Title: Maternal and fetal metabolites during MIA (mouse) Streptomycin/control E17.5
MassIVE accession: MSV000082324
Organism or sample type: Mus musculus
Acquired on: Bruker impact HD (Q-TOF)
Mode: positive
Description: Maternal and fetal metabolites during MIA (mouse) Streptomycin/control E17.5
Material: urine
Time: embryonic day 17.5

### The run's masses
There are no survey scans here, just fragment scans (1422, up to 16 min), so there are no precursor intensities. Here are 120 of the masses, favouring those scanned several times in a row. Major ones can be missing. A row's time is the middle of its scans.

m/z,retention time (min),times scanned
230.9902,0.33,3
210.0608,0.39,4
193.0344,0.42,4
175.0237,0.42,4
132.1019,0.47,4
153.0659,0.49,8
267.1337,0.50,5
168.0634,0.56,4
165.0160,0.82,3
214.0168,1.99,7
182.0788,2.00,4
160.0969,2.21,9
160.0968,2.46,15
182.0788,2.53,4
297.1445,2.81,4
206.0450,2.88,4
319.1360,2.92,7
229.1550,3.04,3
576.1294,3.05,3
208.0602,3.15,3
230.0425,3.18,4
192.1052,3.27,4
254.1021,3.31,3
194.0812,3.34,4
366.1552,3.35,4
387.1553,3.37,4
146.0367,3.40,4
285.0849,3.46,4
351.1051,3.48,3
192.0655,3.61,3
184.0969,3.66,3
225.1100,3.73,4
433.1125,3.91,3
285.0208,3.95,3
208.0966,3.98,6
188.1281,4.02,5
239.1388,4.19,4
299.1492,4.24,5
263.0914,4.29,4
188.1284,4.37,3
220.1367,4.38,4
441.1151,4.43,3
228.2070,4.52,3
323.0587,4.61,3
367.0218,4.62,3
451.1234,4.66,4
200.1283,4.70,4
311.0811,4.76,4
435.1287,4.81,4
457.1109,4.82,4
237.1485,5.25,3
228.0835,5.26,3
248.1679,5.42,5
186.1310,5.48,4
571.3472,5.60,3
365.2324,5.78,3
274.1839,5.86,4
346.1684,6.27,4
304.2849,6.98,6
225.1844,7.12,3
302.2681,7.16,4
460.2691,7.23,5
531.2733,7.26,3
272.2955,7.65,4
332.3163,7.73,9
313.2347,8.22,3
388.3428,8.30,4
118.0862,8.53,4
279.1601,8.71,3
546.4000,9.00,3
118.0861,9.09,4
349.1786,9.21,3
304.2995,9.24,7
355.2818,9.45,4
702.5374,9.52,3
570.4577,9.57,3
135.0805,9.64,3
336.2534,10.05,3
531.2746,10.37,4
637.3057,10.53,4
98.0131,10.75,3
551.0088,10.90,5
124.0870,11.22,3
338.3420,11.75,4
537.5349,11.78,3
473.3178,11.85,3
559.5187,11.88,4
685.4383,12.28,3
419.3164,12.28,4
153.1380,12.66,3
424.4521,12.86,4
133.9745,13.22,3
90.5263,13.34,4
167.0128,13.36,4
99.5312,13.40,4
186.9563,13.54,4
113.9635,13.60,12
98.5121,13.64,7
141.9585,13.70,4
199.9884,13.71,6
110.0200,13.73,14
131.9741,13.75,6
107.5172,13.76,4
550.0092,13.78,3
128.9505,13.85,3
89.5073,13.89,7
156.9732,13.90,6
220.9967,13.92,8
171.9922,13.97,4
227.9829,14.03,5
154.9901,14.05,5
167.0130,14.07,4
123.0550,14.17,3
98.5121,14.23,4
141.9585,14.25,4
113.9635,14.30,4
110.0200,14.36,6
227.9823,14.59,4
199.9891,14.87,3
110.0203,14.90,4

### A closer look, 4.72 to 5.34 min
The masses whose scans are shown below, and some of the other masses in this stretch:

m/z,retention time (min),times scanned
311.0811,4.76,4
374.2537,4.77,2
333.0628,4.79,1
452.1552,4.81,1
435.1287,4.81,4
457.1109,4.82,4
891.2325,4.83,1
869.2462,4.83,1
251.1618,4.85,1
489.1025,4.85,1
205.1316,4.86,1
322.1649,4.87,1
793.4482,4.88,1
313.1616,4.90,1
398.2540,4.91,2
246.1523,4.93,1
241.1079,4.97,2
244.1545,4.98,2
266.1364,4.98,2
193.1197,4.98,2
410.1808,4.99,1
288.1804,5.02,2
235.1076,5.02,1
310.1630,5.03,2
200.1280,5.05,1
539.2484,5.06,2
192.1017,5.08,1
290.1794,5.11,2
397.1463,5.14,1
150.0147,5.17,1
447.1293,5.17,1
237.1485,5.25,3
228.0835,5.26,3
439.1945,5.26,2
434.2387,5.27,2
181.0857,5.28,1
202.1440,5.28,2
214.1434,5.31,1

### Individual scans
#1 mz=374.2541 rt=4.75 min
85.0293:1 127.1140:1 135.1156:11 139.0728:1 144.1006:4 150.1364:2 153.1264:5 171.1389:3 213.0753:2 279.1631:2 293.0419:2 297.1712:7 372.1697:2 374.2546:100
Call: Small ions: 85.0293 C4H5O2+.

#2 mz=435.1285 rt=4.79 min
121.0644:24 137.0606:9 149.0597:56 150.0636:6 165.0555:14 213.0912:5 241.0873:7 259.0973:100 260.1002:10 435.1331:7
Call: C21H23O10+; most likely C21H22O10 as [M+H]+. No structure assigned. Estimated probability 0.95.
Possible structures for C21H22O10 [M+H]+ (probability):
  CC(C(=O)c1ccc(OC2OC(C(=O)O)C(O)C(O)C2O)cc1O)c1ccc(O)cc1: 23%
  not listed: 77%
Peaks:
  435.1331: precursor
  259.0973: C15H15O4+ loss of C6H8O6
  241.0873: C15H13O3+ loss of C6H10O7
  213.0912: C14H13O2+
  165.0555: C9H9O3+
  149.0597: C9H9O2+
  137.0606: C8H9O2+
  121.0644: C8H9O+

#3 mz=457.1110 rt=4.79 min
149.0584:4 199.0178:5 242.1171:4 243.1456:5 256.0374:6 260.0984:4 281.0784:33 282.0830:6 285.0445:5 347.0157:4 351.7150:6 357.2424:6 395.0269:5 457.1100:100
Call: Appears at about the same time as scan 2, and the two masses fit one molecule, C21H22O10, as [M+H]+ there and [M+Na]+ here. The ion is then C21H22NaO10+.

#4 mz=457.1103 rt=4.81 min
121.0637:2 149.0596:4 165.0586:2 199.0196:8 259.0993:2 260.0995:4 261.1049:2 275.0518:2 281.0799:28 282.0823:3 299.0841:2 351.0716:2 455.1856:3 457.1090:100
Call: Comes out with scan 2, and together they fit one molecule, C21H22O10, as [M+H]+ there and [M+Na]+ here. So this ion is probably C21H22NaO10+.
Peaks:
  457.1090: precursor
  281.0799: C15H14NaO4+ loss of C6H8O6
  275.0518: C12H12NaO6+ loss of C9H10O4
  149.0596: C9H9O2+
  121.0637: C6H10NaO+

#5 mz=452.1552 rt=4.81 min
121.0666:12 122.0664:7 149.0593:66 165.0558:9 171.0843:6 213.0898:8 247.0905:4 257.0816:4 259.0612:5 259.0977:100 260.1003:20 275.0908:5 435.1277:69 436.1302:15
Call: Appears at about the same time as scan 2, and the two masses fit one molecule, C21H22O10, as [M+H]+ there and [M+NH4]+ here. The ion is then C21H26NO10+.
Possible structures for C21H22O10 [M+NH4]+ (probability):
  CC(C(=O)c1ccc(OC2OC(C(=O)O)C(O)C(O)C2O)cc1O)c1ccc(O)cc1: 17%
  not listed: 83%
Peaks:
  435.1277: C21H23O10+ loss of NH3
  275.0908: C15H15O5+ loss of C6H11NO5
  259.0977: C15H15O4+ loss of C6H11NO6
  259.0612: C14H11O5+ loss of C7H15NO5
  257.0816: C15H13O4+ loss of C6H13NO6
  213.0898: C14H13O2+
  165.0558: C9H9O3+
  149.0593: C9H9O2+

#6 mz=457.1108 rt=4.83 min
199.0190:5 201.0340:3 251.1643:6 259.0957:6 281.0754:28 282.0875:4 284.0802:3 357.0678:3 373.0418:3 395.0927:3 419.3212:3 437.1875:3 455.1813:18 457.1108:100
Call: Comes out with scan 2, and the two masses fit one molecule, C21H22O10, as [M+H]+ there and [M+Na]+ here. The ion is then C21H22NaO10+.

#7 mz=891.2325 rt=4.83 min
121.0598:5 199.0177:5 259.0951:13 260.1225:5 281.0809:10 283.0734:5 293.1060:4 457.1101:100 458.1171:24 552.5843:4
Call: Elutes with scan 2, and together they fit one molecule, C21H22O10, as [M+H]+ there and [2M+Na]+ here. So this ion is probably C42H44NaO20+.
Peaks:
  283.0734: C18H12NaO2+

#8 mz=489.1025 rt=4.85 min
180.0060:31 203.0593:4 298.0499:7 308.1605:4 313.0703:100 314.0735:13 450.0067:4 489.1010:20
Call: Losses from the precursor: C6H8O6 to 313.0703. Formula candidates: C15H25N2O14S+ 0.10.

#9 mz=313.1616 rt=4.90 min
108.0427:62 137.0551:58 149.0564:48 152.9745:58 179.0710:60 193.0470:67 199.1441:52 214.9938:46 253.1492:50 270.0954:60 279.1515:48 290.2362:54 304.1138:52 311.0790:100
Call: Unassigned.

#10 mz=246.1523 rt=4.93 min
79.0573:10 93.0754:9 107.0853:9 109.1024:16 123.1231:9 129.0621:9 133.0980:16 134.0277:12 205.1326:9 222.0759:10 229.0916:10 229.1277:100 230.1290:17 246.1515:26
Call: Formula candidates: C12H24NO2S+ 0.69. Top candidate: [M+H]+ of C12H23NO2S. Under C12H24NO2S+: assigned ions: 229.1277 C12H21O2S+, 134.0277 C4H8NO2S+, 109.1024 C8H13+, 107.0853 C8H11+.

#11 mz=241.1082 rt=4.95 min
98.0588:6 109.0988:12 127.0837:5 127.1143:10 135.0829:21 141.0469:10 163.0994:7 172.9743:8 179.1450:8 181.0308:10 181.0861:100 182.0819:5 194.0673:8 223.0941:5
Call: Tentative composition C12H17O5+. Estimated probability 0.59.
Possible structures for C12H16O5 [M+H]+ (probability):
  CMPF, CCCc1oc(CCC(=O)O)c(C(=O)O)c1C: 43%
  not listed: 57%
Peaks:
  181.0861: C10H13O3+ loss of C2H4O2

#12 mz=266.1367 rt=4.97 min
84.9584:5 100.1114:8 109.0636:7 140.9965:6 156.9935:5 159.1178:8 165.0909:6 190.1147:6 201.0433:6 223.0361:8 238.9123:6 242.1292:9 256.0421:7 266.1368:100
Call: Tentative composition C12H21NNaO4+. Another ion of the same compound would help confirm this.

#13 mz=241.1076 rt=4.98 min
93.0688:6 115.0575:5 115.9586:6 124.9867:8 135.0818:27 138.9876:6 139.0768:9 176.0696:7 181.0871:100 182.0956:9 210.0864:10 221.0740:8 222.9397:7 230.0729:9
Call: Tentative composition C12H17O5+. Estimated probability 0.79.
Possible structures for C12H16O5 [M+H]+ (probability):
  CMPF, CCCc1oc(CCC(=O)O)c(C(=O)O)c1C: 11%
  CC12OC(=O)C3CCC4C(O)OC(C)(O1)C4C32: 3%
  not listed: 86%
Peaks:
  181.0871: C10H13O3+ loss of C2H4O2
  139.0768: C8H11O2+ loss of C4H6O3
  135.0818: C9H11O+ loss of C3H6O4
  93.0688: C7H9+ loss of C5H8O5

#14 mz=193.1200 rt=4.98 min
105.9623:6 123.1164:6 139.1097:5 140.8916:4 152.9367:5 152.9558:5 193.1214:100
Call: C10H18NaO2+; most likely C10H18O2 as [M+Na]+. No structure assigned.

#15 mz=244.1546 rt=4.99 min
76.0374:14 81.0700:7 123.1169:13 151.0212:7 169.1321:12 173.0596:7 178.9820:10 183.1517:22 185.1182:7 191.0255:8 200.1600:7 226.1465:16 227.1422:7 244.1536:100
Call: Tentative composition C12H22NO4+.

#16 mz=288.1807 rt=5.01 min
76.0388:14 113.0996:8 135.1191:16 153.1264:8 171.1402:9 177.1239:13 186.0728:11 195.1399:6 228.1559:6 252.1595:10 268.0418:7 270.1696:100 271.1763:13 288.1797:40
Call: Tentative composition C14H26NO5+. Estimated probability 0.81.
Peaks:
  288.1797: precursor
  270.1696: C14H24NO4+ loss of H2O
  252.1595: C14H22NO3+ loss of 2 H2O
  195.1399: C12H19O2+ loss of C2H7NO3
  153.1264: C10H17O+ loss of C4H9NO4
  76.0388: C2H6NO2+

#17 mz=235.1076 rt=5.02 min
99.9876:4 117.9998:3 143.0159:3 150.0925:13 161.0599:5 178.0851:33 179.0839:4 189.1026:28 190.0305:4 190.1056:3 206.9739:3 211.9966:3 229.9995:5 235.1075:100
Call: C12H15N2O3+; most likely C12H14N2O3 as [M+H]+. No structure assigned.

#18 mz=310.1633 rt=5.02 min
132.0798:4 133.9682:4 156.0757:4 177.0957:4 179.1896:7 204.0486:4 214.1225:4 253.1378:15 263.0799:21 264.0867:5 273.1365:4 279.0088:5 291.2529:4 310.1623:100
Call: Tentative composition C14H25NNaO5+. Another ion of the same compound would help confirm this.

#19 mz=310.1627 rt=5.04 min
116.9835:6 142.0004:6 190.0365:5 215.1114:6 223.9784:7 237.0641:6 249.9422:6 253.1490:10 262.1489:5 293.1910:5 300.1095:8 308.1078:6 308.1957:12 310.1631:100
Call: Tentative composition C14H25NNaO5+. Another ion of the same compound would help confirm this.

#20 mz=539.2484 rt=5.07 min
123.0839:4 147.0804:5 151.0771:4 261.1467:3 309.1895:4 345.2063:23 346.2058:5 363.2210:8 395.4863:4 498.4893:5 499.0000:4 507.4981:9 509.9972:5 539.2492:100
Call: Tentative composition C27H39O11+. A better scan would help confirm this.

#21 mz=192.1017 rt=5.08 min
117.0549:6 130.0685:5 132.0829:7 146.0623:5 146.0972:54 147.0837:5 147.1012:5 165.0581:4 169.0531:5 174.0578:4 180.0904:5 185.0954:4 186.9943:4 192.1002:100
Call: Losses from the precursor: CH2O2 to 146.0972. Small ions: 146.0972 C10H12N+. Formula candidates: C11H14NO2+ 0.23.

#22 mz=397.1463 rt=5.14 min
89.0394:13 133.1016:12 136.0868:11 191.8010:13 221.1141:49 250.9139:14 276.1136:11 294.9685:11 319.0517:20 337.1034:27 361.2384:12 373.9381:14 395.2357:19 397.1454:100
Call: Losses from the precursor: C6H8O6 to 221.1141. Small ions: 133.1016 C10H13+, 89.0394 C7H5+.

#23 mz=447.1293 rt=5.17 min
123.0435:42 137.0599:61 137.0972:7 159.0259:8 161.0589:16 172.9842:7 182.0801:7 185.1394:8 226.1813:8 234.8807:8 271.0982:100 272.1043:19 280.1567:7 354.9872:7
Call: The ion is C22H23O10+. Estimated probability 0.95.
Peaks:
  271.0982: C16H15O4+ loss of C6H8O6
  161.0589: C10H9O2+
  137.0972: C9H13O+
  137.0599: C8H9O2+
  123.0435: C7H7O2+

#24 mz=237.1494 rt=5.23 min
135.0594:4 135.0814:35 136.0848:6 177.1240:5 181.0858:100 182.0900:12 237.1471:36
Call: Losses from the precursor: C4H8 to 181.0858. Formula candidates: C14H21O3+ 0.85. Under C14H21O3+: peaks explained: 181.0858 C10H13O3+, 135.0814 C9H11O+.

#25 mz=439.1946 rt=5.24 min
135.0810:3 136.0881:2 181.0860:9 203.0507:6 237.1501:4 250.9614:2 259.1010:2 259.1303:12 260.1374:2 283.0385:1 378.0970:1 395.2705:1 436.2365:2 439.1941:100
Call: Tentative composition C20H32NaO9+. A better scan would help confirm this. Estimated probability 0.73.
Peaks:
  439.1941: precursor
  259.1303: C14H20NaO3+ loss of C6H12O6
  259.1010: C8H19O9+ loss of C12H13Na
  237.1501: C14H21O3+
  181.0860: C10H13O3+
  135.0810: C9H11O+

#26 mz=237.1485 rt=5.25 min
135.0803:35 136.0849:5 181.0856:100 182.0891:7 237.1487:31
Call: The ion is C14H21O3+. Estimated probability 1.00.
Peaks:
  237.1487: precursor
  181.0856: C10H13O3+ loss of C4H8
  135.0803: C9H11O+ loss of C5H10O2

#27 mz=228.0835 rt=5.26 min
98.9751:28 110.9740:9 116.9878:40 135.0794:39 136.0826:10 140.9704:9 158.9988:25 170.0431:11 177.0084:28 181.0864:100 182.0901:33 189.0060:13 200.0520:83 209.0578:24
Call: Losses from the precursor: C2H4 to 200.0520.

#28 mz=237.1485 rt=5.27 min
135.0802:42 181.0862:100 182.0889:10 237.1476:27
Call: The ion is C14H21O3+. Estimated probability 1.00.
Peaks:
  237.1476: precursor
  181.0862: C10H13O3+ loss of C4H8
  135.0802: C9H11O+ loss of C5H10O2

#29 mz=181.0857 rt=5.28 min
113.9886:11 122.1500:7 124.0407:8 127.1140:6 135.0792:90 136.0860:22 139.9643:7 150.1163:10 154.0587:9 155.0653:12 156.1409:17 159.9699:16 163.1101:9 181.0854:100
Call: C10H13O3+; most likely C10H12O3 as [M+H]+. No structure assigned.

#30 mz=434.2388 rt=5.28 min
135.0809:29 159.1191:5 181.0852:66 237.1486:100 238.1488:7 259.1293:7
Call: Tentative composition C20H36NO9+. Estimated probability 0.74.
Peaks:
  237.1486: C14H21O3+ loss of C6H15NO6
  181.0852: C10H13O3+
  135.0809: C9H11O+

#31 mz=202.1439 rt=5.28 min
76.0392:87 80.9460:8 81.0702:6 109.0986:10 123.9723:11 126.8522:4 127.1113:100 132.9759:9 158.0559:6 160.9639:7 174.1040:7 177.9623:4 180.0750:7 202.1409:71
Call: Losses from the precursor: C2H5NO2 to 127.1113. Formula candidates: C10H20NO3+ 0.54. Top candidate: [M+H]+ of C10H19NO3. Under C10H20NO3+: fragments: 127.1113 C8H15O+, 81.0702 C6H9+, 76.0392 C2H6NO2+.

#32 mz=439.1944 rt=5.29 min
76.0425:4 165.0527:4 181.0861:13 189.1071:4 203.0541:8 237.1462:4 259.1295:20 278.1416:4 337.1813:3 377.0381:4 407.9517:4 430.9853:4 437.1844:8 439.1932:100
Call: Tentative composition C20H32NaO9+. Estimated probability 0.75.
Peaks:
  439.1932: precursor
  259.1295: C14H20NaO3+ loss of C6H12O6
  237.1462: C12H22NaO3+
  181.0861: C10H13O3+
  165.0527: C7H10NaO3+

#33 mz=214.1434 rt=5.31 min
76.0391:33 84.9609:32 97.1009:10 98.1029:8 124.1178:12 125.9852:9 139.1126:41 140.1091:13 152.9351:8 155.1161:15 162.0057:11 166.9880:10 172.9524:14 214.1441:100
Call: C11H20NO3+; most likely C11H19NO3 as [M+H]+. No structure assigned.

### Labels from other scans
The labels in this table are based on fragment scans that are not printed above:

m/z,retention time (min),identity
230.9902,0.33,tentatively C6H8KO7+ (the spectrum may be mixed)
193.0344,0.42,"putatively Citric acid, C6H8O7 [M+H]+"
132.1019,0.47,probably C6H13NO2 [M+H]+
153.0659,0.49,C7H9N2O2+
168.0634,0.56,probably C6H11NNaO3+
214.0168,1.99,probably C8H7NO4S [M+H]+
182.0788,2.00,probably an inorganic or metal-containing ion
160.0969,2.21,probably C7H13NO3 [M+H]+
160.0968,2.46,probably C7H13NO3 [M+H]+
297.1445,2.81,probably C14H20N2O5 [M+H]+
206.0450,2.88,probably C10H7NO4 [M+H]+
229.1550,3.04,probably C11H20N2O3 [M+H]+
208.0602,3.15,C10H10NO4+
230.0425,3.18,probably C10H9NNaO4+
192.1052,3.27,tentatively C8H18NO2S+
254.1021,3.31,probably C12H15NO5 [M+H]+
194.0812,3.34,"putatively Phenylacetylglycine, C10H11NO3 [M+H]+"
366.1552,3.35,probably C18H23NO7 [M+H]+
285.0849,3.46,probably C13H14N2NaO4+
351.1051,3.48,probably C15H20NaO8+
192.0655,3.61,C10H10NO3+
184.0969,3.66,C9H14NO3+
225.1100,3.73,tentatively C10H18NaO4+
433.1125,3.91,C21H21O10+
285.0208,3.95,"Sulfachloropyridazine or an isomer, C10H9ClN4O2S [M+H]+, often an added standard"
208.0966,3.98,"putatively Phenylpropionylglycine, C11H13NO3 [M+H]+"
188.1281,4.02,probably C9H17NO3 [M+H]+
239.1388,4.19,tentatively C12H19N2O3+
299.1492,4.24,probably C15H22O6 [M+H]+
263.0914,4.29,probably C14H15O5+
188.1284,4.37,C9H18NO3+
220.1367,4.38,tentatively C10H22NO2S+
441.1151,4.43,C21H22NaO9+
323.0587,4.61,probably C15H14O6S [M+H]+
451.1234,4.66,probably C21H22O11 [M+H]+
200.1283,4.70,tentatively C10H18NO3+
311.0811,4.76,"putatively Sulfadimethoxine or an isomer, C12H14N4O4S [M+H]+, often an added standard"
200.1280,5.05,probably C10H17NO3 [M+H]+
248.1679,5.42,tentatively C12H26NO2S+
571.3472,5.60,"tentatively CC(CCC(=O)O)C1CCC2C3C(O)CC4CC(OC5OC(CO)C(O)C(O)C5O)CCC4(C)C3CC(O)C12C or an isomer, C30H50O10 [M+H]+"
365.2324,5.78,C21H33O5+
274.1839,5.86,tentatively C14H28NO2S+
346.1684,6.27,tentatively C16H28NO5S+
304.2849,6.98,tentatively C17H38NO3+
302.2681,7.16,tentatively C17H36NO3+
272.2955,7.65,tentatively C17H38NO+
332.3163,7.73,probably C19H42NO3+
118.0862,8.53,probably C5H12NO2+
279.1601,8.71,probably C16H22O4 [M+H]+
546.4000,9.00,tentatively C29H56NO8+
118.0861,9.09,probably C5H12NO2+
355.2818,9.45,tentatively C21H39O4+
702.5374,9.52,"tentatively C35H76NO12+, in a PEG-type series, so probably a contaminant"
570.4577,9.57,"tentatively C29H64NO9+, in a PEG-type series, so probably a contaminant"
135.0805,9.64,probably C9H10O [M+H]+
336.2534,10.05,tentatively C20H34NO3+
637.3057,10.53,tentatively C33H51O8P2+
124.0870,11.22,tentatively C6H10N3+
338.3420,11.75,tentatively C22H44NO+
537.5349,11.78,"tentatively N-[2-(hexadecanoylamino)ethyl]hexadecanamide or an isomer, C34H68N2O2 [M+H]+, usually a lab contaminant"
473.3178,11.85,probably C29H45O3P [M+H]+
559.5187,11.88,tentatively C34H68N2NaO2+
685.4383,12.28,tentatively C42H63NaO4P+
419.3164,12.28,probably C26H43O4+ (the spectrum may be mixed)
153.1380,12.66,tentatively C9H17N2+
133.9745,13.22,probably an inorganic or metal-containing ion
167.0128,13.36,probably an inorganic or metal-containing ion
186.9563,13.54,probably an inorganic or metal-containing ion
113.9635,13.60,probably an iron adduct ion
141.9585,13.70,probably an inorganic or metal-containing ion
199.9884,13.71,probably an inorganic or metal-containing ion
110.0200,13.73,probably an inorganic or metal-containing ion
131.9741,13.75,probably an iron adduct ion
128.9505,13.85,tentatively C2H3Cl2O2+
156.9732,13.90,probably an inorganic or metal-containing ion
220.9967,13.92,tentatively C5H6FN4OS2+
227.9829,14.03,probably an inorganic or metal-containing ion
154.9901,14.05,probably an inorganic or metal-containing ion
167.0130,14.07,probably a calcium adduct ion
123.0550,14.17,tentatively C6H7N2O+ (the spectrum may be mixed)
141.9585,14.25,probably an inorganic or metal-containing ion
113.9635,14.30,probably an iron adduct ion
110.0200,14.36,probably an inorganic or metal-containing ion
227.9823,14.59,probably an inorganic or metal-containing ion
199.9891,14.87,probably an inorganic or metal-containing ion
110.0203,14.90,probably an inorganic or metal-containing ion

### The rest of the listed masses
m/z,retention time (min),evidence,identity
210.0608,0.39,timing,probably [M+NH4]+ of the molecule that gives 193.0344 (putatively Citric acid)
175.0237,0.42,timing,probably [M+H-H2O]+ of the molecule that gives 193.0344 (putatively Citric acid)
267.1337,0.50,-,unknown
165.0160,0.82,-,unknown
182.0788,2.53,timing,probably [M+Na]+ of the molecule that gives 160.0968 (C7H13NO3)
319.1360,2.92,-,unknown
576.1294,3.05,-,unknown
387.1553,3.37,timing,probably [2M+H]+ of the molecule that gives 194.0812 (putatively Phenylacetylglycine)
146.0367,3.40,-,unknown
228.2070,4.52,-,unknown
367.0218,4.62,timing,probably [M+2Na-H]+ of the molecule that gives 323.0587 (C15H14O6S)
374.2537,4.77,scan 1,unknown
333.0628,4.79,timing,"probably [M+Na]+ of the molecule that gives 311.0811 (putatively Sulfadimethoxine or an isomer), often an added standard"
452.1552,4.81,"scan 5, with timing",probably [M+NH4]+ of the molecule that gives 435.1287 (C21H22O10)
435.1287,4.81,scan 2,probably C21H22O10 [M+H]+
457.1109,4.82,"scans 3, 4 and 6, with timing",probably [M+Na]+ of the molecule that gives 435.1287 (C21H22O10)
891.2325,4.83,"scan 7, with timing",probably [2M+Na]+ of the molecule that gives 435.1287 (C21H22O10)
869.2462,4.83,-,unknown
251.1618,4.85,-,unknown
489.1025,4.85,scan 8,unknown
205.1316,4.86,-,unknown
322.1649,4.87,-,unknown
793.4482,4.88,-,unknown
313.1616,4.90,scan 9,unknown
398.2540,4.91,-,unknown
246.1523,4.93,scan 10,unknown
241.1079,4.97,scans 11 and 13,tentatively C12H17O5+
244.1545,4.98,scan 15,tentatively C12H22NO4+
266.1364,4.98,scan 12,tentatively C12H21NNaO4+
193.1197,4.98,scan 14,probably C10H18O2 [M+Na]+
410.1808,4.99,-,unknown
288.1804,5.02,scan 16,tentatively C14H26NO5+
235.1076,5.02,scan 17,probably C12H14N2O3 [M+H]+
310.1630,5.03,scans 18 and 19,tentatively C14H25NNaO5+
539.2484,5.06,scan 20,tentatively C27H39O11+
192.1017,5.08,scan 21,unknown
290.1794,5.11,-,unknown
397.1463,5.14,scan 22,unknown
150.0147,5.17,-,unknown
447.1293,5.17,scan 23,C22H23O10+
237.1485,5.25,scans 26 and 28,C14H21O3+
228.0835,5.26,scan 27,unknown
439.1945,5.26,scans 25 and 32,tentatively C20H32NaO9+
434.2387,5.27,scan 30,tentatively C20H36NO9+
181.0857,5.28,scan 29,probably C10H12O3 [M+H]+
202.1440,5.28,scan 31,unknown
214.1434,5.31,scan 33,probably C11H19NO3 [M+H]+
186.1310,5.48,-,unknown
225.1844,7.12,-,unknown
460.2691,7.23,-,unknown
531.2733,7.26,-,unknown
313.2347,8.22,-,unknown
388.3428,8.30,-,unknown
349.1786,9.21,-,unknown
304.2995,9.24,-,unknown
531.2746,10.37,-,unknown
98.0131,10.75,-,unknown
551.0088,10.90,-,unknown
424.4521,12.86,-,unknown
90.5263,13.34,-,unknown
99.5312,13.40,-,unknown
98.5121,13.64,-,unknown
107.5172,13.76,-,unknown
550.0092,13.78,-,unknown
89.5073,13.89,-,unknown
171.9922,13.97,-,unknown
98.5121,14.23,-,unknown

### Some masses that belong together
- At 0.42 min, 3 masses probably come from one molecule, putatively Citric acid (C6H8O7): 193.0344 [M+H]+, 210.0608 [M+NH4]+ and 175.0237 [M+H-H2O]+.
- At 2.46 min, 2 masses probably come from one molecule, C7H13NO3: 160.0968 [M+H]+ and 182.0788 [M+Na]+.
- At 3.34 min, 2 masses probably come from one molecule, putatively Phenylacetylglycine (C10H11NO3): 194.0812 [M+H]+ and 387.1553 [2M+H]+.
- At 4.61 min, 2 masses probably come from one molecule, C15H14O6S: 323.0587 [M+H]+ and 367.0218 [M+2Na-H]+.
- At 4.76 min, 2 masses probably come from one molecule, putatively Sulfadimethoxine or an isomer (C12H14N4O4S), often an added standard: 311.0811 [M+H]+ and 333.0628 [M+Na]+.
- At 4.81 min, 4 masses probably come from one molecule, C21H22O10: 435.1287 [M+H]+, 457.1109 [M+Na]+, 452.1552 [M+NH4]+ and 891.2325 [2M+Na]+.